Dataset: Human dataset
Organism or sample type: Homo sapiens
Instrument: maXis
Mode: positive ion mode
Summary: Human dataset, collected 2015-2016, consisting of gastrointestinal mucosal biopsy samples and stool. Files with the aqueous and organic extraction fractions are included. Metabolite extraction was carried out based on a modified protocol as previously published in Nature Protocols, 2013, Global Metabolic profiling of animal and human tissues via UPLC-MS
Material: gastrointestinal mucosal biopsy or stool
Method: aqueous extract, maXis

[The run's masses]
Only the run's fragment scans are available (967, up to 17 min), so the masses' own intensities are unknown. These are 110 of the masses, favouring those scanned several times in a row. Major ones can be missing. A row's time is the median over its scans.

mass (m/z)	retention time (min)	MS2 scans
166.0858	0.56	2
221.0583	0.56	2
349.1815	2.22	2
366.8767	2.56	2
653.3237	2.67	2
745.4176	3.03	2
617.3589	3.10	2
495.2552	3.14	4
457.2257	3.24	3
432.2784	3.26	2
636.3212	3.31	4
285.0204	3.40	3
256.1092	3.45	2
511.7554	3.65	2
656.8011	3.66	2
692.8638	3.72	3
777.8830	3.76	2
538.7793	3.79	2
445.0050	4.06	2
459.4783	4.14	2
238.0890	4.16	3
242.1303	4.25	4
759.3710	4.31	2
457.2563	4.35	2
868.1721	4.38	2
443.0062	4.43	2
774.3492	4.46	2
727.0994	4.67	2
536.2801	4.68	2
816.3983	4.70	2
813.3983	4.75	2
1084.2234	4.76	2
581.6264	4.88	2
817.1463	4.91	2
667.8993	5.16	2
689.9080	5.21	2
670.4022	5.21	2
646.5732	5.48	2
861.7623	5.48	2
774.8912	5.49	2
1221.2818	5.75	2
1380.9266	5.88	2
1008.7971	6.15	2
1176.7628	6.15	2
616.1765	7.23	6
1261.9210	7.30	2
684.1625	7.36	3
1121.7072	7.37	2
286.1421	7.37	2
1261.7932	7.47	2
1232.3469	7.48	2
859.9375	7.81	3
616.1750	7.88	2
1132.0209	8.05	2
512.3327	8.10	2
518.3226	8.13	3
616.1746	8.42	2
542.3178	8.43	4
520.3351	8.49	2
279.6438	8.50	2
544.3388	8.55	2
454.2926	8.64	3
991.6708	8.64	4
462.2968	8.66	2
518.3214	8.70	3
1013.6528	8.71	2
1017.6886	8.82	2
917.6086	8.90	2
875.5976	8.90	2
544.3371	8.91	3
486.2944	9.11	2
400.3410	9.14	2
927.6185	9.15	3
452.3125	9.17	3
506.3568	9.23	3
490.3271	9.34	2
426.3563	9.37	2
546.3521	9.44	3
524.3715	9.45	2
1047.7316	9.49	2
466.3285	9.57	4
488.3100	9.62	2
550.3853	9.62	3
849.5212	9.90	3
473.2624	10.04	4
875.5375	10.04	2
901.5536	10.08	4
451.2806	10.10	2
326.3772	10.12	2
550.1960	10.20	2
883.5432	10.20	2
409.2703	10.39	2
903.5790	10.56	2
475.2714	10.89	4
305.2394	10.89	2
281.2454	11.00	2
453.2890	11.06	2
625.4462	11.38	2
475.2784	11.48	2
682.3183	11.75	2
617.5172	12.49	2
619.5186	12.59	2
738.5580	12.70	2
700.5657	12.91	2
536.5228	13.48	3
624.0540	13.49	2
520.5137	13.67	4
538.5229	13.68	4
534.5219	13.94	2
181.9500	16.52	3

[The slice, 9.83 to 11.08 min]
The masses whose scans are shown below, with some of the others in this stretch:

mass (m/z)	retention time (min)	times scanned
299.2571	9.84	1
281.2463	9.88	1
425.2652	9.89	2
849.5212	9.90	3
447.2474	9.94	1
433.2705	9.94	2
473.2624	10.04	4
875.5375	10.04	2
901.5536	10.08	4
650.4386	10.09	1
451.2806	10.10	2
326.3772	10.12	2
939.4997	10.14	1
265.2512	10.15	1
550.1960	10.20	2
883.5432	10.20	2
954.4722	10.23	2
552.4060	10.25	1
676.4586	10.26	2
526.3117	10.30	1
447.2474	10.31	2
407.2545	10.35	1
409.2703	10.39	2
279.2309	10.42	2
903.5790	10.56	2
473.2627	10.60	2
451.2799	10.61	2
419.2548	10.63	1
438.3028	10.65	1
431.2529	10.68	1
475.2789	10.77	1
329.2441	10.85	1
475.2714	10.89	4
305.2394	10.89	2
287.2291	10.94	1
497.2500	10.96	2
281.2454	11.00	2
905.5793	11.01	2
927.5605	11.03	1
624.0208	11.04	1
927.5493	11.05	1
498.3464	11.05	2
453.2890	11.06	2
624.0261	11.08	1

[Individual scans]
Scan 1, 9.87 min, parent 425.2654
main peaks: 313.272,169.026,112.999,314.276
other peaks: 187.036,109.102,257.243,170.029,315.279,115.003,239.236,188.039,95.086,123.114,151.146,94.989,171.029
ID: [M+H]+ of C20H41O7P; a weak lead is CCCCCCCCCCCCCCCC(=O)OCC(O)COP(=O)(O)OC or something close to it. Confidence 0.61. Likely class: Glycerophospholipids.
Peak assignments:
  313.272: C19H37O3+ (CH5O4P lost)
  187.036: C4H12O6P+
  169.026: C4H10O5P+
  112.999: CH6O4P+
  109.102: C8H13+

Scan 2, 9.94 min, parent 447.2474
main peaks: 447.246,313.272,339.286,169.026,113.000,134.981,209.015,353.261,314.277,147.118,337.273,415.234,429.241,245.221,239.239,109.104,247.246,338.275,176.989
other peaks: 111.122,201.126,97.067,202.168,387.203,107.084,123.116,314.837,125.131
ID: Appears at about the same time as scan 1, and the two masses fit one molecule, C20H41O7P, as [M+H]+ there and [M+Na]+ here. [M+Na]+ of C20H41O7P; a weak lead is CCCCCCCCCCCCCCCC(=O)OCC(O)COP(=O)(O)OC or something close to it. Confidence 0.51. Likely class: Glycerophospholipids. This ion alone may not settle the call.
Peak assignments:
  447.246: C20H41NaO7P+ (precursor)
  429.241: C20H39NaO6P+ (H2O lost)
  339.286: C19H40NaO3+ (CHO4P lost)
  337.273: C19H38NaO3+ (CH3O4P lost)
  313.272: C19H37O3+ (CH4NaO4P lost)
  239.239: C16H31O+
  147.118: C11H15+
  134.981: CH5NaO4P+
  125.131: C9H17+

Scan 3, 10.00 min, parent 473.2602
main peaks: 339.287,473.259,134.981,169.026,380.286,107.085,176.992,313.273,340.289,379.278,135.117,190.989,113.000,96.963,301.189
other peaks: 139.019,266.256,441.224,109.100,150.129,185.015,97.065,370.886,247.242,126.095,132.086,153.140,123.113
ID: Ion formula probably C22H43NaO7P+. A better scan would help confirm this. Confidence 0.77.
Ranked candidates for C22H43O7P [M+Na]+:
  0.29 CCCCCCCCC=CCCCCCCCC(=O)OCC(O)COP(=O)(O)OC
  0.03 CCCCCCCCC=CCCCCCCCC(=O)OC(CO)COP(=O)(O)OC
  0.68 something else
Peak assignments:
  473.259: C22H43NaO7P+ (precursor)
  379.278: C21H40NaO4+ (CH3O3P lost)
  313.273: C19H37O3+ (C3H6NaO4P lost)
  301.189: C14H31NaO3P+ (C8H12O4 lost)
  176.992: C3H7NaO5P+
  135.117: C10H15+
  134.981: CH5NaO4P+
  107.085: C8H11+
  97.065: C6H9O+

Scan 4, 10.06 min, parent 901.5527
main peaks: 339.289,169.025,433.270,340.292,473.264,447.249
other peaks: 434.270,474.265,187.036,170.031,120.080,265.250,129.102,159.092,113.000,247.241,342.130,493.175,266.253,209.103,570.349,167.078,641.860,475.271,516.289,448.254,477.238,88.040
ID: Ion formula probably C44H87O14P2+. This ion alone may not settle the call. Confidence 0.69.
Peak assignments:
  339.289: C21H39O3+
  265.250: C18H33O+
  247.241: C18H31+
  187.036: C4H12O6P+
  169.025: C4H10O5P+
  113.000: CH6O4P+

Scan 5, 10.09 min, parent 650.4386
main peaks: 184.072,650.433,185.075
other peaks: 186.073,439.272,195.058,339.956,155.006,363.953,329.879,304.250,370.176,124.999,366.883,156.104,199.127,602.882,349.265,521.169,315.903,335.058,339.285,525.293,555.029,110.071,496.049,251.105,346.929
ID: Ion C33H65NO9P+, likely [M+H]+ of C33H64NO9P; structure open. Confidence 0.76.
Peak assignments:
  650.433: C33H65NO9P+ (precursor)
  339.285: C21H39O3+
  304.250: C16H34NO4+
  184.072: C5H15NO4P+
  124.999: C2H6O4P+

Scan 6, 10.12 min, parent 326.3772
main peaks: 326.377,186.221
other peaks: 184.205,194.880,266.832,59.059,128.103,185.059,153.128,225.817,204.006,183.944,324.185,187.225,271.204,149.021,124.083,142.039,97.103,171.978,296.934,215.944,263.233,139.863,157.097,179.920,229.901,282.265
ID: [M]+ of C22H48N; a weak lead is Didecyl-dimethylammonium, CCCCCCCCCC[N+](C)(C)CCCCCCCCCC or something close to it. Confidence 0.58. Likely class: Organonitrogen compounds.
Peak assignments:
  326.377: C22H48N+ (precursor)
  186.221: C12H28N+ (C10H20 lost)
  184.205: C12H26N+ (C10H22 lost)
  97.103: C7H13+

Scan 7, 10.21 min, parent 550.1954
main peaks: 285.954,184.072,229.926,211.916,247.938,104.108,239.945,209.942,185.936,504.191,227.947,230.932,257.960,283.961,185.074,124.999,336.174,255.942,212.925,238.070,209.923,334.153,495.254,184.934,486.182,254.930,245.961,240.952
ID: Precursor loses CH2O2 to 504.191, CH2O2 + H2O to 486.182. Fragments with one fitting formula: 104.108 C5H14NO+. Often a marker: 104.108 (choline); isomers are possible. No confident formula. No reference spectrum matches.

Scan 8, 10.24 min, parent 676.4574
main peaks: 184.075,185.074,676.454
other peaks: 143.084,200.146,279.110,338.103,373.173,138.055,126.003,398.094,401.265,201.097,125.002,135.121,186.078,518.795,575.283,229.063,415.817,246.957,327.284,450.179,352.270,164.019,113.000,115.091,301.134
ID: Ion formula probably C35H67NO9P+.
Peak assignments:
  676.454: C35H67NO9P+ (precursor)
  401.265: C18H42O7P+
  352.270: C17H38NO6+
  164.019: C4H6NO6+
  143.084: C11H11+
  138.055: C7H8NO2+
  126.003: CH4NO6+
  113.000: CH6O4P+

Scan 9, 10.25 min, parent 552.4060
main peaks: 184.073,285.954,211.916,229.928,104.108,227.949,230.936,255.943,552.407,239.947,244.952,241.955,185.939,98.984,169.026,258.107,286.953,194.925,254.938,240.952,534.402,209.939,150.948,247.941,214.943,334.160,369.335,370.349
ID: Ion formula probably C28H59NO7P+. A better scan would help confirm this. Some main peaks are unassigned, so the spectrum may be mixed.

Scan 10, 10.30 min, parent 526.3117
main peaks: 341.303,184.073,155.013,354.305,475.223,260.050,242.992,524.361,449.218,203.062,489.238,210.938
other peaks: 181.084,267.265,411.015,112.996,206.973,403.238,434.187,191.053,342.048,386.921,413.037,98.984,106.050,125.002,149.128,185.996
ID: A weak lead: LPS 18:0, C24H48NO9P, [M+H]+. Confidence 0.66.
Peak assignments:
  341.303: C21H41O3+ (C3H8NO6P lost)
  267.265: C18H35O+
  191.053: C7H11O6+
  185.996: C6H5NO4P+
  184.073: C5H15NO4P+
  181.084: C10H13O3+
  106.050: C3H8NO3+
  98.984: H4O4P+

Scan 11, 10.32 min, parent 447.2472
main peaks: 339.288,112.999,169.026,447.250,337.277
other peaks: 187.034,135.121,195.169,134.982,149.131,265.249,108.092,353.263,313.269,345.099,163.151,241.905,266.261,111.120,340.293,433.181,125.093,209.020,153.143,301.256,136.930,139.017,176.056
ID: Ion C20H41NaO7P+, likely [M+Na]+ of C20H41O7P; structure open. Confidence 0.83. Likely class: Glycerophospholipids. This ion alone may not settle the call.
Peak assignments:
  447.250: C20H41NaO7P+ (precursor)
  353.263: C19H38NaO4+ (CH3O3P lost)
  339.288: C19H40NaO3+ (CHO4P lost)
  265.249: C16H34NaO+ (C4H7O6P lost)
  125.093: C6H14NaO+

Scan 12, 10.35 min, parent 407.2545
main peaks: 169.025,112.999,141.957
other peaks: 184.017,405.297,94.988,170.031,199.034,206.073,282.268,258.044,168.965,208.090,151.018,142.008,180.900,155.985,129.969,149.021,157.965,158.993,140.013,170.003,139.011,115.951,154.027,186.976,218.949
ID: Ion formula probably C20H40O6P+. This ion alone may not settle the call. Confidence 0.71.
Peak assignments:
  199.034: C5H12O6P+
  169.025: C4H10O5P+
  112.999: CH6O4P+
  94.988: CH4O3P+

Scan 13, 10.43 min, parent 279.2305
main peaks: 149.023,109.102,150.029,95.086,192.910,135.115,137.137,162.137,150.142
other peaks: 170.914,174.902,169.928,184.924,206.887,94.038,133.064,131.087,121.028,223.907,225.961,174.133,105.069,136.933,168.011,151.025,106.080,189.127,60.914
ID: Ion formula probably C18H31O2+. A better scan would help confirm this. Some main peaks are unassigned, so the spectrum may be mixed.

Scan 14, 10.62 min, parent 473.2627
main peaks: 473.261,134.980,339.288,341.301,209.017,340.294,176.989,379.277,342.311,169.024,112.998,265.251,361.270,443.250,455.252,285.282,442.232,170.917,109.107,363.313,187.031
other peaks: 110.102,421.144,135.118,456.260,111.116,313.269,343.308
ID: Ion formula probably C22H43NaO7P+. Confidence 0.70. Likely class: Glycerophospholipids.
Ranked candidates for C22H43O7P [M+Na]+:
  0.23 CCCCCCCCC=CCCCCCCCC(=O)OCC(O)COP(=O)(O)OC
  0.07 (2-methoxy-3-phosphonooxypropyl) (Z)-octadec-9-enoate, CCCCCCCCC=CCCCCCCCC(=O)OCC(COP(=O)(O)O)OC
  0.05 CCCCCCCCC=CCCCCCCCC(=O)OC(CO)COP(=O)(O)OC
  0.65 something else
Peak assignments:
  473.261: C22H43NaO7P+ (precursor)
  455.252: C22H41NaO6P+ (H2O lost)
  443.250: C21H41NaO6P+ (CH2O lost)
  361.270: C21H38NaO3+ (CH5O4P lost)
  341.301: C21H41O3+ (CH2NaO4P lost)
  285.282: C18H37O2+ (C4H6NaO5P lost)
  135.118: C10H15+
  134.980: CH5NaO4P+
  111.116: C8H15+

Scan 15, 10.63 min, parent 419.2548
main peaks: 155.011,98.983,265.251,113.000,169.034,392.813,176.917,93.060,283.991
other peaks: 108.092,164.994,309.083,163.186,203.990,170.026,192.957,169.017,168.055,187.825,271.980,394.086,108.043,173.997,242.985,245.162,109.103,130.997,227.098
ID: Ion formula probably C21H40O6P+. Confidence 0.61.
Ranked candidates for C21H39O6P [M+H]+:
  0.35 CPA(18:1(9Z)/0:0), CCCCCCCCC=CCCCCCCCC(=O)OCC1COP(=O)(O)O1
  0.07 CPA(18:1(11Z)/0:0), CCCCCCC=CCCCCCCCCCC(=O)OCC1COP(=O)(O)O1
  0.58 something else
Peak assignments:
  265.251: C18H33O+ (C3H7O5P lost)
  164.994: C4H6O5P+
  113.000: CH6O4P+
  98.983: H4O4P+

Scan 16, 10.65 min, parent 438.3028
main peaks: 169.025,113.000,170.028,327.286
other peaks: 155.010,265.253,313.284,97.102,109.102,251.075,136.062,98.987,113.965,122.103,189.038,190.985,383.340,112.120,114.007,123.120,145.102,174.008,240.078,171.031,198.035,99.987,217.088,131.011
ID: Fragments with one fitting formula: 109.102 C8H13+, 97.102 C7H13+. No confident formula. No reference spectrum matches.

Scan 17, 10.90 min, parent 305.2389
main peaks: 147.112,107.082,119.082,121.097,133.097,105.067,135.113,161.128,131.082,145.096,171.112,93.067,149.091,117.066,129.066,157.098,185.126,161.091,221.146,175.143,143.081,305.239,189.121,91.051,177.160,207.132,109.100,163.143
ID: No confident formula. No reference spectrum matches.

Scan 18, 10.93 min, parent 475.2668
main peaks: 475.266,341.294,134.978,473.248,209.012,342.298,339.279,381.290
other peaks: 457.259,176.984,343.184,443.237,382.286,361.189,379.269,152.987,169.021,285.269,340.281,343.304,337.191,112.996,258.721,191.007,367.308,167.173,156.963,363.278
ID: Precursor loses H2O to 457.259, CH4O to 443.237. No confident formula. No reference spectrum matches.

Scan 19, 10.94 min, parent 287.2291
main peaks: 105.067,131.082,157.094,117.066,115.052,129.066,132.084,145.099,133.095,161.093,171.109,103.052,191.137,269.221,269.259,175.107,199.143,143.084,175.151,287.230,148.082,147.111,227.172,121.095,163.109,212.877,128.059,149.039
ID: Precursor loses H2O to 269.221. Fragments with one fitting formula: 147.111 C6H15N2O2+, 133.095 C5H13N2O2+. No confident formula. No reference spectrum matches.

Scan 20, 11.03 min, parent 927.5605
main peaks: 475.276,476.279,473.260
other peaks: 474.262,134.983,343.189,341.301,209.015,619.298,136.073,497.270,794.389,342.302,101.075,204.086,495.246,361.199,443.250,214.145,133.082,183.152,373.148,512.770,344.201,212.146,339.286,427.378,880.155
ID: Ion formula probably C44H90NaO14P2+. This ion alone may not settle the call. Confidence 0.50.
Peak assignments:
  341.301: C21H41O3+

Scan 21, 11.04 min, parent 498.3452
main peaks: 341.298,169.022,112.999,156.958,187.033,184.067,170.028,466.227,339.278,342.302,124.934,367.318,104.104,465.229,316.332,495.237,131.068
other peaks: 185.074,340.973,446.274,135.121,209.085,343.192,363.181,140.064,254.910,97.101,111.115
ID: Fragments with one fitting formula: 111.115 C8H15+, 97.101 C7H13+. No confident formula. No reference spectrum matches.

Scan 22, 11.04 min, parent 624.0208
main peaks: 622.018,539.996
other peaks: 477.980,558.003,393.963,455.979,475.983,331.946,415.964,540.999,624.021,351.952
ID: Likely inorganic or metal-containing ion. A better scan would help confirm this. Confidence 0.74.

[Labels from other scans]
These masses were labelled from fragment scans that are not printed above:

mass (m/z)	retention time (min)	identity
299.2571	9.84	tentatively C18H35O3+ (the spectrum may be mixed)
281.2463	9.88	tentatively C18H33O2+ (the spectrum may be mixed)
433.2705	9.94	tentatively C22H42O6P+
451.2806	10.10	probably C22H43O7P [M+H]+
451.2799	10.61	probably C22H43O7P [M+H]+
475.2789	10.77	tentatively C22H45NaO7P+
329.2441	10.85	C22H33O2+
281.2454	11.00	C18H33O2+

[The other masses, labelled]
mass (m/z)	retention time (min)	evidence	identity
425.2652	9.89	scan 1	tentatively CCCCCCCCCCCCCCCC(=O)OCC(O)COP(=O)(O)OC or an isomer, C20H41O7P [M+H]+
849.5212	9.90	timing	probably [2M+H]+ of the molecule that gives 425.2652 (tentatively CCCCCCCCCCCCCCCC(=O)OCC(O)COP(=O)(O)OC or an isomer)
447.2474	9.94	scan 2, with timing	probably [M+Na]+ of the molecule that gives 425.2652 (tentatively CCCCCCCCCCCCCCCC(=O)OCC(O)COP(=O)(O)OC or an isomer)
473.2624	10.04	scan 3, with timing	probably [M+Na]+ of the molecule that gives 451.2806 (C22H43O7P)
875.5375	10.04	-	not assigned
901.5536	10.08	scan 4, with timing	probably [2M+H]+ of the molecule that gives 451.2806 (C22H43O7P)
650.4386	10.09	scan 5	probably C33H64NO9P [M+H]+
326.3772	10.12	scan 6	tentatively Didecyl-dimethylammonium or an isomer, C22H48N [M]+, usually a lab contaminant
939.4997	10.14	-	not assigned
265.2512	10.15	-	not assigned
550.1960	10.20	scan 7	not assigned
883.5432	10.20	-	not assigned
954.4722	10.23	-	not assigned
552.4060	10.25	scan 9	tentatively C28H59NO7P+ (the spectrum may be mixed)
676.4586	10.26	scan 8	tentatively C35H67NO9P+
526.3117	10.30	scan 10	tentatively LPS 18:0, C24H48NO9P [M+H]+
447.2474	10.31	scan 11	probably C20H41O7P [M+Na]+
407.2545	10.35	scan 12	tentatively C20H40O6P+
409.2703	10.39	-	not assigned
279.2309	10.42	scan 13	tentatively C18H31O2+ (the spectrum may be mixed)
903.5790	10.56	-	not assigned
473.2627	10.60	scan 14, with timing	probably [M+Na]+ of the molecule that gives 451.2799 (C22H43O7P)
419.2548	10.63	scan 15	tentatively C21H40O6P+
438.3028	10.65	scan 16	not assigned
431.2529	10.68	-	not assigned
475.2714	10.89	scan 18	not assigned
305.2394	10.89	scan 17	not assigned
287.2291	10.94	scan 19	not assigned
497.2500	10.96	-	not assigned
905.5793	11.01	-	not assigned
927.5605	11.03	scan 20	tentatively C44H90NaO14P2+
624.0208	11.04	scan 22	probably an inorganic or metal-containing ion
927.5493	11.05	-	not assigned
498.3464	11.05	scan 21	not assigned
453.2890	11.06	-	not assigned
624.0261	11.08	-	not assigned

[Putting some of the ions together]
- At 9.89 min, 3 masses probably come from one molecule, tentatively CCCCCCCCCCCCCCCC(=O)OCC(O)COP(=O)(O)OC or an isomer (C20H41O7P): 425.2652 [M+H]+, 447.2474 [M+Na]+ and 849.5212 [2M+H]+.
- At 10.10 min, 3 masses probably come from one molecule, C22H43O7P: 451.2806 [M+H]+, 473.2624 [M+Na]+ and 901.5536 [2M+H]+.
- At 10.61 min, 2 masses probably come from one molecule, C22H43O7P: 451.2799 [M+H]+ and 473.2627 [M+Na]+.